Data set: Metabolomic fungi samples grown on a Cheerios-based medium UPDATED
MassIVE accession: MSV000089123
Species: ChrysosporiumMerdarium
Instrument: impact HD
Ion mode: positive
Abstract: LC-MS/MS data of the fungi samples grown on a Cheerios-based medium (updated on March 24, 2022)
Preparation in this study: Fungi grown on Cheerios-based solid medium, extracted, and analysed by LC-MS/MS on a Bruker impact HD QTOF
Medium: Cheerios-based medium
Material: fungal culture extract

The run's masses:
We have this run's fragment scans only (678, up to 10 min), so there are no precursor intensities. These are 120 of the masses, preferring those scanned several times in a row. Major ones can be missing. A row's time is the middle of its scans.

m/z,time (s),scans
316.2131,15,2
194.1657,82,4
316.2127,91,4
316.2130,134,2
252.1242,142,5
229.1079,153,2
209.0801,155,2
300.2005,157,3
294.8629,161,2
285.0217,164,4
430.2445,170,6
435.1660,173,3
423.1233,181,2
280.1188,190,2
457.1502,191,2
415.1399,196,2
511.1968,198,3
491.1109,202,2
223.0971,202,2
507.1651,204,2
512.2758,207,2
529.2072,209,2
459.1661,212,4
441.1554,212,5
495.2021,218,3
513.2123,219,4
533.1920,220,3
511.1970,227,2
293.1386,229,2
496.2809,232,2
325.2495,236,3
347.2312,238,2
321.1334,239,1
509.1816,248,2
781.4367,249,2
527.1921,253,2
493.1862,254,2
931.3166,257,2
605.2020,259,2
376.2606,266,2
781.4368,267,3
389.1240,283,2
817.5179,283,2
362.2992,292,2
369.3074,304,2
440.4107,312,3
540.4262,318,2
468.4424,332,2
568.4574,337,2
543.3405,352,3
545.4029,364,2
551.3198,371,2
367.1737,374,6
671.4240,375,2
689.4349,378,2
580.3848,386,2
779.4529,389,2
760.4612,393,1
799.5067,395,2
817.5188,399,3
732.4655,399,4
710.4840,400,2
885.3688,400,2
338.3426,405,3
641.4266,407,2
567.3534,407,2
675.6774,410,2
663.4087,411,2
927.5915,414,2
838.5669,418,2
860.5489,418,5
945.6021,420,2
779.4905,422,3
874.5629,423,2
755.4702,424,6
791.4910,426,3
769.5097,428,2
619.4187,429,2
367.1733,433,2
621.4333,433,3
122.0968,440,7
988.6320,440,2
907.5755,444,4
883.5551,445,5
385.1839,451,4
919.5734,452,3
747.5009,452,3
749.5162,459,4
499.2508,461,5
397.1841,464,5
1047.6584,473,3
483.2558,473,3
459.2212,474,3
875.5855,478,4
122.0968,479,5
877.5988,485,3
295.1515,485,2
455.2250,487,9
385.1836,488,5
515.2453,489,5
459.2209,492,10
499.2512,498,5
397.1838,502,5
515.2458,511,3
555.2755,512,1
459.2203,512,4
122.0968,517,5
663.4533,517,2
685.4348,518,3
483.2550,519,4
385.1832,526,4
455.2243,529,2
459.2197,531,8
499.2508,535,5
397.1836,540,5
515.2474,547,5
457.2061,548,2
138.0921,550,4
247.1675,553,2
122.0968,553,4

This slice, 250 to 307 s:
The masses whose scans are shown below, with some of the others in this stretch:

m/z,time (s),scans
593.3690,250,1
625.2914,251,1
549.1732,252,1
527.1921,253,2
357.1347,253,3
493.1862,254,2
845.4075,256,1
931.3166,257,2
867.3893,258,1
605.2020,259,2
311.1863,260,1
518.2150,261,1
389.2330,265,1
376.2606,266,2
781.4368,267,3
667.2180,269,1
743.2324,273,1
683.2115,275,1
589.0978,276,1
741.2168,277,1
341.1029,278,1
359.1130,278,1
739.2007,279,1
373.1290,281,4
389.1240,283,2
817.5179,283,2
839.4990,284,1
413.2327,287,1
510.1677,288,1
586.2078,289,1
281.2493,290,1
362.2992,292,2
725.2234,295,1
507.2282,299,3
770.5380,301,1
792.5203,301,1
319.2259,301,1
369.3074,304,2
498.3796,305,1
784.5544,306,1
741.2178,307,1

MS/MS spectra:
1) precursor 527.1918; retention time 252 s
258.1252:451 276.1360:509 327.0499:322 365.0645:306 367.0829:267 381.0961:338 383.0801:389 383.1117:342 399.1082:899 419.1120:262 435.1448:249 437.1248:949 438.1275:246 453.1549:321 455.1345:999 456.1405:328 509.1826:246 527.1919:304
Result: Tentative composition C28H31O10+.
Fragment ions:
258.1252 = C16H18O3+•
276.1360 = C16H20O4+•
327.0499 = C17H11O7+
365.0645 = C20H13O7+
367.0829 = C20H15O7+
381.0961 = C21H17O7+
383.1117 = C21H19O7+
399.1082 = C21H19O8+
435.1448 = C25H23O7+ (C3H8O3 lost)
437.1248 = C24H21O8+ (C4H10O2 lost)
453.1549 = C25H25O8+ (C3H6O2 lost)
455.1345 = C24H23O9+ (C4H8O lost)
509.1826 = C28H29O9+ (H2O lost)
527.1919 = C28H31O10+ (precursor)

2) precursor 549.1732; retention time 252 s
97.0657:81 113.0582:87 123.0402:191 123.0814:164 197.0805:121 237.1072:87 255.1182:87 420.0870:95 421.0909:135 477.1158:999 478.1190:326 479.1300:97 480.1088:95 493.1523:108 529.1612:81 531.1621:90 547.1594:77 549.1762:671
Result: Tentative composition C28H30NaO10+. Another ion of the same compound would help confirm this.
Fragment ions:
97.0657 = C6H9O+
113.0582 = C4H10NaO2+
123.0814 = C8H11O+
197.0805 = C10H13O4+
255.1182 = C20H15+
477.1158 = C24H22NaO9+ (C4H8O lost)
479.1300 = C24H24NaO9+ (C4H6O lost)
493.1523 = C27H25O9+
531.1621 = C28H28NaO9+ (H2O lost)
549.1762 = C28H30NaO10+ (precursor)

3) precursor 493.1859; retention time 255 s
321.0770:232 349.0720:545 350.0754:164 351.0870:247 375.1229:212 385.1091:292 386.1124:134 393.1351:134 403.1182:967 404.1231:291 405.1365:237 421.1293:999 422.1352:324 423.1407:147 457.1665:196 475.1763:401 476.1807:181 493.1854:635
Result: Tentative composition C28H29O8+.
Fragment ions:
321.0770 = C19H13O5+
349.0720 = C20H13O6+
351.0870 = C20H15O6+
375.1229 = C23H19O5+
393.1351 = C23H21O6+
403.1182 = C24H19O6+ (C4H10O2 lost)
405.1365 = C24H21O6+ (C4H8O2 lost)
421.1293 = C24H21O7+ (C4H8O lost)
457.1665 = C28H25O6+ (2 H2O lost)
475.1763 = C28H27O7+ (H2O lost)
493.1854 = C28H29O8+ (precursor)

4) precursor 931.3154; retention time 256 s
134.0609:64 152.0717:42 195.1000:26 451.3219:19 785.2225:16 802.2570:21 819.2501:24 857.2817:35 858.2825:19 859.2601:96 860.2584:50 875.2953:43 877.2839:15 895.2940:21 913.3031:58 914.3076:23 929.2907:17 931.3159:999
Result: Precursor loses H2O to 913.3031, 2 H2O to 895.2940, 3 H2O to 877.2839. Fragments with one fitting formula: 152.0717 C8H10NO2+.

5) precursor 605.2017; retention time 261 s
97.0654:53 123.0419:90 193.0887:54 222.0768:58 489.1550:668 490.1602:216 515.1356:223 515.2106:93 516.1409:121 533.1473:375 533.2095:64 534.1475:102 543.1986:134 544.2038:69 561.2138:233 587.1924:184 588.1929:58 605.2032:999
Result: Precursor loses H2O to 587.1924, CO2 to 561.2138.

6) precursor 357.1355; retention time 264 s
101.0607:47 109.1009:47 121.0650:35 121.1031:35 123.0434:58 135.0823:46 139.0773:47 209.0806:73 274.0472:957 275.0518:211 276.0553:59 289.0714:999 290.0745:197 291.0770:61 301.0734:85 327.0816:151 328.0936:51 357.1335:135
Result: Ion C20H21O6+, likely [M+H]+ of C20H20O6; structure open.
Fragment ions:
101.0607 = C5H9O2+
109.1009 = C8H13+
274.0472 = C14H10O6+•
289.0714 = C15H13O6+ (C5H8 lost)
301.0734 = C16H13O6+ (C4H8 lost)
357.1335 = C20H21O6+ (precursor)

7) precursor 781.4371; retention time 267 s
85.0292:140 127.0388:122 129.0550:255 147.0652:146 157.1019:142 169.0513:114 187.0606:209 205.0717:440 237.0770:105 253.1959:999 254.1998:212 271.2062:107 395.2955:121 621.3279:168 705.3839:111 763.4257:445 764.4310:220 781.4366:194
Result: Ion C41H65O14+, likely [M+H]+ of C41H64O14; structure open.
Fragment ions:
85.0292 = C4H5O2+
127.0388 = C6H7O3+
129.0550 = C6H9O3+
147.0652 = C6H11O4+
157.1019 = C12H13+
187.0606 = C8H11O5+
205.0717 = C8H13O6+
237.0770 = C12H13O5+
253.1959 = C19H25+
271.2062 = C19H27O+
395.2955 = C27H39O2+
621.3279 = C33H49O11+
705.3839 = C38H57O12+ (C3H8O2 lost)
763.4257 = C41H63O13+ (H2O lost)
781.4366 = C41H65O14+ (precursor)

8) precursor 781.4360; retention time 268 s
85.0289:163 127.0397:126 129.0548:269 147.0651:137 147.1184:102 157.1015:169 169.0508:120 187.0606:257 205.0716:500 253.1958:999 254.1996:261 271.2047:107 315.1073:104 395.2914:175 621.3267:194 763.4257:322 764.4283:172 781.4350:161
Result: Ion C41H65O14+, likely [M+H]+ of C41H64O14; structure open.
Fragment ions:
85.0289 = C4H5O2+
127.0397 = C6H7O3+
129.0548 = C6H9O3+
147.0651 = C6H11O4+
157.1015 = C12H13+
169.0508 = C8H9O4+
187.0606 = C8H11O5+
205.0716 = C8H13O6+
253.1958 = C19H25+
271.2047 = C19H27O+
315.1073 = C14H19O8+
621.3267 = C33H49O11+
763.4257 = C41H63O13+ (H2O lost)
781.4350 = C41H65O14+ (precursor)

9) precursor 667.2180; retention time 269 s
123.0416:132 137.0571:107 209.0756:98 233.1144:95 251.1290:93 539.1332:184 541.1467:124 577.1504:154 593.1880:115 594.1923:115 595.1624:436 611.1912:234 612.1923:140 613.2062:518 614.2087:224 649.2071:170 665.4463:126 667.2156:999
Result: C28H33F2N6O11+ fits the precursor's mass; [M+H]+ of C28H32F2N6O11. Structure not assigned.
Fragment ions:
539.1332 = C21H21F2N6O9+
577.1504 = C24H23F2N6O9+ (C4H10O2 lost)
593.1880 = C26H30FN4O11+ (C2H3FN2 lost)
594.1923 = C27H30F2N3O10+ (CH3N3O lost)
595.1624 = C24H25F2N6O10+ (C4H8O lost)
612.1923 = C26H30F2N4O11+•
649.2071 = C28H31F2N6O10+ (H2O lost)
667.2156 = C28H33F2N6O11+ (precursor)

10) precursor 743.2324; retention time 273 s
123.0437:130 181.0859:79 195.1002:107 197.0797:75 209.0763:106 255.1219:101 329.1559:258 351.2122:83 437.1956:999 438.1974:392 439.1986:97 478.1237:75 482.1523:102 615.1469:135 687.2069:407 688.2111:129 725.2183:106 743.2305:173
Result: No confident match or formula.

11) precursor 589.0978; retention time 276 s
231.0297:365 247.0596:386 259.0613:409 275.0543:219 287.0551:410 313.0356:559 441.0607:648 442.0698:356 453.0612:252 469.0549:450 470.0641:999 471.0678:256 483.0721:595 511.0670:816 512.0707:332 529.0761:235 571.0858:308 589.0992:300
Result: Composition C30H21O13+; not identified further. Likely class: Naphthopyrans.
Fragment ions:
231.0297 = C12H7O5+
247.0596 = C13H11O5+
259.0613 = C14H11O5+
275.0543 = C14H11O6+
287.0551 = C15H11O6+
313.0356 = C16H9O7+
441.0607 = C25H13O8+
442.0698 = C25H14O8+•
470.0641 = C26H14O9+•
483.0721 = C27H15O9+
511.0670 = C28H15O10+ (C2H6O3 lost)
529.0761 = C28H17O11+ (C2H4O2 lost)
571.0858 = C30H19O12+ (H2O lost)
589.0992 = C30H21O13+ (precursor)

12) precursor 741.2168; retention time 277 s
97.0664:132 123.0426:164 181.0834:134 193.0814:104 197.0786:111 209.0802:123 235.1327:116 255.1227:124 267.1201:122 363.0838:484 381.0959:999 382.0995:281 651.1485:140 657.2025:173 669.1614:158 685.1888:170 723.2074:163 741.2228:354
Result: Tentative formulas, best first: C38H38NaO14+, score 0.12. Precursor loses H2O to 723.2074.

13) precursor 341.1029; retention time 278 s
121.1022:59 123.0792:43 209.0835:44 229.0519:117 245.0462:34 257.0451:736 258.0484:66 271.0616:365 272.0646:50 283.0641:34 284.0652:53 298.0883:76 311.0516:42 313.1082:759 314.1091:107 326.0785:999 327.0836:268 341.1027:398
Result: Composition C19H17O6+; not identified further.
Fragment ions:
257.0451 = C14H9O5+ (C5H8O lost)
271.0616 = C15H11O5+ (C4H6O lost)
313.1082 = C18H17O5+ (CO lost)
326.0785 = C18H14O6+•
341.1027 = C19H17O6+ (precursor)

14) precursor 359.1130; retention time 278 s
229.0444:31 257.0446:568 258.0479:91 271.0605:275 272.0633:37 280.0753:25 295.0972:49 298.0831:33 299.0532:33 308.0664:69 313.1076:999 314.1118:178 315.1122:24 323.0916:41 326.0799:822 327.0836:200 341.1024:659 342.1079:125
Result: Ion C19H19O7+, likely [M+H]+ of C19H18O7; structure open.
Fragment ions:
257.0446 = C14H9O5+
271.0605 = C15H11O5+ (C4H8O2 lost)
295.0972 = C18H15O4+ (CH2O2 + H2O lost)
313.1076 = C18H17O5+ (CH2O2 lost)
323.0916 = C19H15O5+ (2 H2O lost)
326.0799 = C18H14O6+•
341.1024 = C19H17O6+ (H2O lost)

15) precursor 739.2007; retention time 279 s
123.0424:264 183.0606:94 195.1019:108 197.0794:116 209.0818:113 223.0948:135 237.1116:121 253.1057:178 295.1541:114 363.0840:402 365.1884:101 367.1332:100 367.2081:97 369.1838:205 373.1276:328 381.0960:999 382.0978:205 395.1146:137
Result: Elutes with scan 14, and the two masses fit one molecule, C19H18O7, as [M+H]+ there and [2M+Na]+ here. Going by this scan only: Tentative formulas, best first: C23H39N4O23+, score 0.09.

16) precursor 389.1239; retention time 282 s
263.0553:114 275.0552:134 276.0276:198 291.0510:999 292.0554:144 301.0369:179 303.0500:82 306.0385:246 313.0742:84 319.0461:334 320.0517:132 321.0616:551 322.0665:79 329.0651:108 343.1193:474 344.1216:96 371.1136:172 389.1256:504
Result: Ion C20H21O8+, likely [M+H]+ of C20H20O8; structure open.
Fragment ions:
263.0553 = C13H11O6+
275.0552 = C14H11O6+
276.0276 = C13H8O7+•
291.0510 = C14H11O7+ (C6H10O lost)
301.0369 = C15H9O7+ (C5H12O lost)
303.0500 = C15H11O7+ (C5H10O lost)
306.0385 = C14H10O8+•
319.0461 = C15H11O8+ (C5H10 lost)
321.0616 = C15H13O8+ (C5H8 lost)
329.0651 = C17H13O7+ (C3H8O lost)
343.1193 = C19H19O6+ (CH2O2 lost)
371.1136 = C20H19O7+ (H2O lost)
389.1256 = C20H21O8+ (precursor)

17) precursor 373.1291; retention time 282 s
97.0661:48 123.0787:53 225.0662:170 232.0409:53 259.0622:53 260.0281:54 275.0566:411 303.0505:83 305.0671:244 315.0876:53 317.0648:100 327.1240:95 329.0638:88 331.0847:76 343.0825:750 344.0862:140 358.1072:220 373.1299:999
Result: Ion C20H21O7+, likely [M+H]+ of C20H20O7; structure open.
Fragment ions:
97.0661 = C6H9O+
259.0622 = C14H11O5+
275.0566 = C14H11O6+ (C6H10O lost)
303.0505 = C15H11O7+ (C5H10 lost)
305.0671 = C15H13O7+ (C5H8 lost)
315.0876 = C17H15O6+ (C3H6O lost)
317.0648 = C16H13O7+ (C4H8 lost)
327.1240 = C19H19O5+ (CH2O2 lost)
343.0825 = C18H15O7+ (C2H6 lost)
358.1072 = C19H18O7+•
373.1299 = C20H21O7+ (precursor)

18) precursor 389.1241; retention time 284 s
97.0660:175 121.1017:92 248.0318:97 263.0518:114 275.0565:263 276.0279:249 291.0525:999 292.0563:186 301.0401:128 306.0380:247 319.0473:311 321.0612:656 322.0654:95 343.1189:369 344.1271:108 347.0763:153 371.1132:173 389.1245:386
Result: Ion C20H21O8+, likely [M+H]+ of C20H20O8; structure open.
Fragment ions:
97.0660 = C6H9O+
121.1017 = C9H13+
275.0565 = C14H11O6+
276.0279 = C13H8O7+•
291.0525 = C14H11O7+ (C6H10O lost)
306.0380 = C14H10O8+•
319.0473 = C15H11O8+ (C5H10 lost)
321.0612 = C15H13O8+ (C5H8 lost)
343.1189 = C19H19O6+ (CH2O2 lost)
344.1271 = C19H20O6+•
347.0763 = C17H15O8+ (C3H6 lost)
371.1132 = C20H19O7+ (H2O lost)
389.1245 = C20H21O8+ (precursor)

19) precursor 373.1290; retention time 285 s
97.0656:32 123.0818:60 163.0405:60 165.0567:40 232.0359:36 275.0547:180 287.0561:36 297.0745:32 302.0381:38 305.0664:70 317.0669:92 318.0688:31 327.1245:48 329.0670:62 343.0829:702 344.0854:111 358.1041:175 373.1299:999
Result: Ion C20H21O7+, likely [M+H]+ of C20H20O7; structure open.
Fragment ions:
97.0656 = C6H9O+
123.0818 = C8H11O+
163.0405 = C9H7O3+
275.0547 = C14H11O6+ (C6H10O lost)
287.0561 = C15H11O6+ (C5H10O lost)
305.0664 = C15H13O7+ (C5H8 lost)
317.0669 = C16H13O7+ (C4H8 lost)
327.1245 = C19H19O5+ (CH2O2 lost)
329.0670 = C17H13O7+ (C3H8 lost)
343.0829 = C18H15O7+ (C2H6 lost)
358.1041 = C19H18O7+•
373.1299 = C20H21O7+ (precursor)

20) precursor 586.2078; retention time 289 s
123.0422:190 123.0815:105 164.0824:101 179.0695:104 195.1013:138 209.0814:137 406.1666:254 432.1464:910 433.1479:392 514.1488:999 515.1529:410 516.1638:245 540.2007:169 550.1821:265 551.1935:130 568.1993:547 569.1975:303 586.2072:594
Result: Formula only (level 4): C26H28FN7O8, [M+H]+.
Fragment ions:
514.1488 = C22H21FN7O7+ (C4H8O lost)
540.2007 = C25H27FN7O6+ (CH2O2 lost)
550.1821 = C26H26N6O8+•
568.1993 = C26H27FN7O7+ (H2O lost)
586.2072 = C26H29FN7O8+ (precursor)

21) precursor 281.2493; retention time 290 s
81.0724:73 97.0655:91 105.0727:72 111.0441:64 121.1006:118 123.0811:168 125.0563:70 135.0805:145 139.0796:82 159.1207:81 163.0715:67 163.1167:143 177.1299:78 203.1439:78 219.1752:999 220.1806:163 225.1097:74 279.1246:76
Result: Tentative composition C18H33O2+.
Fragment ions:
97.0655 = C6H9O+
111.0441 = C6H7O2+
121.1006 = C9H13+
123.0811 = C8H11O+
135.0805 = C9H11O+
219.1752 = C15H23O+

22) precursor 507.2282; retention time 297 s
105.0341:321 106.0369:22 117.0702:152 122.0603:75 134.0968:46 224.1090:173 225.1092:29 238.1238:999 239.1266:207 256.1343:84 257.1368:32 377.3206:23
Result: Putatively Asperphenamate (C32H30N2O4, [M+H]+): C(OC(=O)C(Cc1ccccc1)NC(=O)c1ccccc1)C(Cc1ccccc1)NC(=O)c1ccccc1.
Fragment ions:
105.0341 = C7H5O+ benzoyl
117.0702 = C9H9+
122.0603 = C7H8NO+
134.0968 = C9H12N+
224.1090 = C15H14NO+
238.1238 = C16H16NO+
256.1343 = C16H18NO2+

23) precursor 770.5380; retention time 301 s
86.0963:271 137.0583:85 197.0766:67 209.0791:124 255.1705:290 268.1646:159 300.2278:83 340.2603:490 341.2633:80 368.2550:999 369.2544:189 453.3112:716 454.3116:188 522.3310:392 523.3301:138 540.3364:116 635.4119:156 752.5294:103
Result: Tentatively CCCCCCCC(=O)NCC(=O)NC(C)C(=O)NC(CC(C)C)C(=O)NC(C)(C)C(=O)NC(CO)C(=O)NC(C(=O)NC(CO)CC(C)C)C(C)CC or a related isomer (C38H71N7O9, [M+H]+).
Possible structures for C38H71N7O9 [M+H]+ (probability):
0.23 CCCCCCCC(=O)NCC(=O)NC(C)C(=O)NC(CC(C)C)C(=O)NC(C)(C)C(=O)NC(CO)C(=O)NC(C(=O)NC(CO)CC(C)C)C(C)CC
0.77 other
Fragment ions:
86.0963 = C5H12N+
197.0766 = C5H13N2O6+
255.1705 = C13H23N2O3+
340.2603 = C18H34N3O3+
369.2544 = C23H33N2O2+
453.3112 = C23H41N4O5+
522.3310 = C26H44N5O6+
523.3301 = C29H47O8+
540.3364 = C21H46N7O9+
635.4119 = C34H57N3O8+•
752.5294 = C38H70N7O8+ (H2O lost)

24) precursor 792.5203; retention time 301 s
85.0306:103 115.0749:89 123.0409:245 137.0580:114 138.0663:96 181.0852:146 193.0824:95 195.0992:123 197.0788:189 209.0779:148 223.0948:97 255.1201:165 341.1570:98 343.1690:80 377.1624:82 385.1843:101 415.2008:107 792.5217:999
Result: Appears at about the same time as scan 23, and together they fit one molecule, C38H71N7O9, as [M+H]+ there and [M+Na]+ here. Tentatively CCCCCCCC(=O)NCC(=O)NC(C)C(=O)NC(CC(C)C)C(=O)NC(C)(C)C(=O)NC(CO)C(=O)NC(C(=O)NC(CO)CC(C)C)C(C)CC or a related isomer (C38H71N7O9, [M+Na]+). Another ion of the same compound would help confirm this.
Fragment ions:
115.0749 = C6H11O2+
138.0663 = C6H8N3O+
792.5217 = C38H71N7NaO9+ (precursor)

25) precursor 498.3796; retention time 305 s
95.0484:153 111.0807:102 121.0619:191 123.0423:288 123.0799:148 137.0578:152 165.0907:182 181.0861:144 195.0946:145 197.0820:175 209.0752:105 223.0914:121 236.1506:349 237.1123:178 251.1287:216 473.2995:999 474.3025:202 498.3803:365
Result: Tentative composition C28H52NO6+. This scan alone may not settle the call. Much of the strong signal is not assigned to this ion.

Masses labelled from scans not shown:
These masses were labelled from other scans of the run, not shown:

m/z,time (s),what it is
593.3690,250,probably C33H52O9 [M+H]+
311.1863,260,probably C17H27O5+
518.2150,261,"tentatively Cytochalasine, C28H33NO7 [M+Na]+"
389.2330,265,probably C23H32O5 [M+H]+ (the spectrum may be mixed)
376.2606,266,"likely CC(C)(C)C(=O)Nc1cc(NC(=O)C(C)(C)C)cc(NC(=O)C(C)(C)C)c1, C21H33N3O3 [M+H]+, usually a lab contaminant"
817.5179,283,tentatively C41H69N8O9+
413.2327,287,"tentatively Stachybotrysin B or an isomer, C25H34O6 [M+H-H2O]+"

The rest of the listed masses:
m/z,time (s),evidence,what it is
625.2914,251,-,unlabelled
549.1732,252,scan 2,tentatively C28H30NaO10+
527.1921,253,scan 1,tentatively C28H31O10+
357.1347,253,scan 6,probably C20H20O6 [M+H]+
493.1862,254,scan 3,tentatively C28H29O8+
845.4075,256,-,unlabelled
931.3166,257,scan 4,unlabelled
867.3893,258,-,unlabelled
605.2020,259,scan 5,unlabelled
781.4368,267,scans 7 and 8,probably C41H64O14 [M+H]+
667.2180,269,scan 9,probably C28H32F2N6O11 [M+H]+
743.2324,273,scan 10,unlabelled
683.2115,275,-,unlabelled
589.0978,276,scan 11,C30H21O13+
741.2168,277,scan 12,unlabelled
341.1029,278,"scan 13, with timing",probably [M+H-H2O]+ of the molecule that gives 359.1130 (C19H18O7)
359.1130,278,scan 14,probably C19H18O7 [M+H]+
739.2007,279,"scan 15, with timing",probably [2M+Na]+ of the molecule that gives 359.1130 (C19H18O7)
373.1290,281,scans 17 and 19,probably C20H20O7 [M+H]+
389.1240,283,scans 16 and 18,probably C20H20O8 [M+H]+
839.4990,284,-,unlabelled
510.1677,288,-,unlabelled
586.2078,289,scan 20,probably C26H28FN7O8 [M+H]+
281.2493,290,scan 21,tentatively C18H33O2+
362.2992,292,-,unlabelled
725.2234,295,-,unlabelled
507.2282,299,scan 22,"putatively Asperphenamate, C32H30N2O4 [M+H]+"
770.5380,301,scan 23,"tentatively CCCCCCCC(=O)NCC(=O)NC(C)C(=O)NC(CC(C)C)C(=O)NC(C)(C)C(=O)NC(CO)C(=O)NC(C(=O)NC(CO)CC(C)C)C(C)CC or an isomer, C38H71N7O9 [M+H]+"
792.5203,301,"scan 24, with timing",probably [M+Na]+ of the molecule that gives 770.5380 (C38H71N7O9)
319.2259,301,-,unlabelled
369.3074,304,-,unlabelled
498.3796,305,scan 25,tentatively C28H52NO6+ (the spectrum may be mixed)
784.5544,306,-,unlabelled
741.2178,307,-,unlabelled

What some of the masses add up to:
- At 278 s, 3 masses probably come from one molecule, C19H18O7: 359.1130 [M+H]+, 341.1029 [M+H-H2O]+ and 739.2007 [2M+Na]+.
- At 301 s, 2 masses probably come from one molecule, tentatively CCCCCCCC(=O)NCC(=O)NC(C)C(=O)NC(CC(C)C)C(=O)NC(C)(C)C(=O)NC(CO)C(=O)NC(C(=O)NC(CO)CC(C)C)C(C)CC or an isomer (C38H71N7O9): 770.5380 [M+H]+ and 792.5203 [M+Na]+.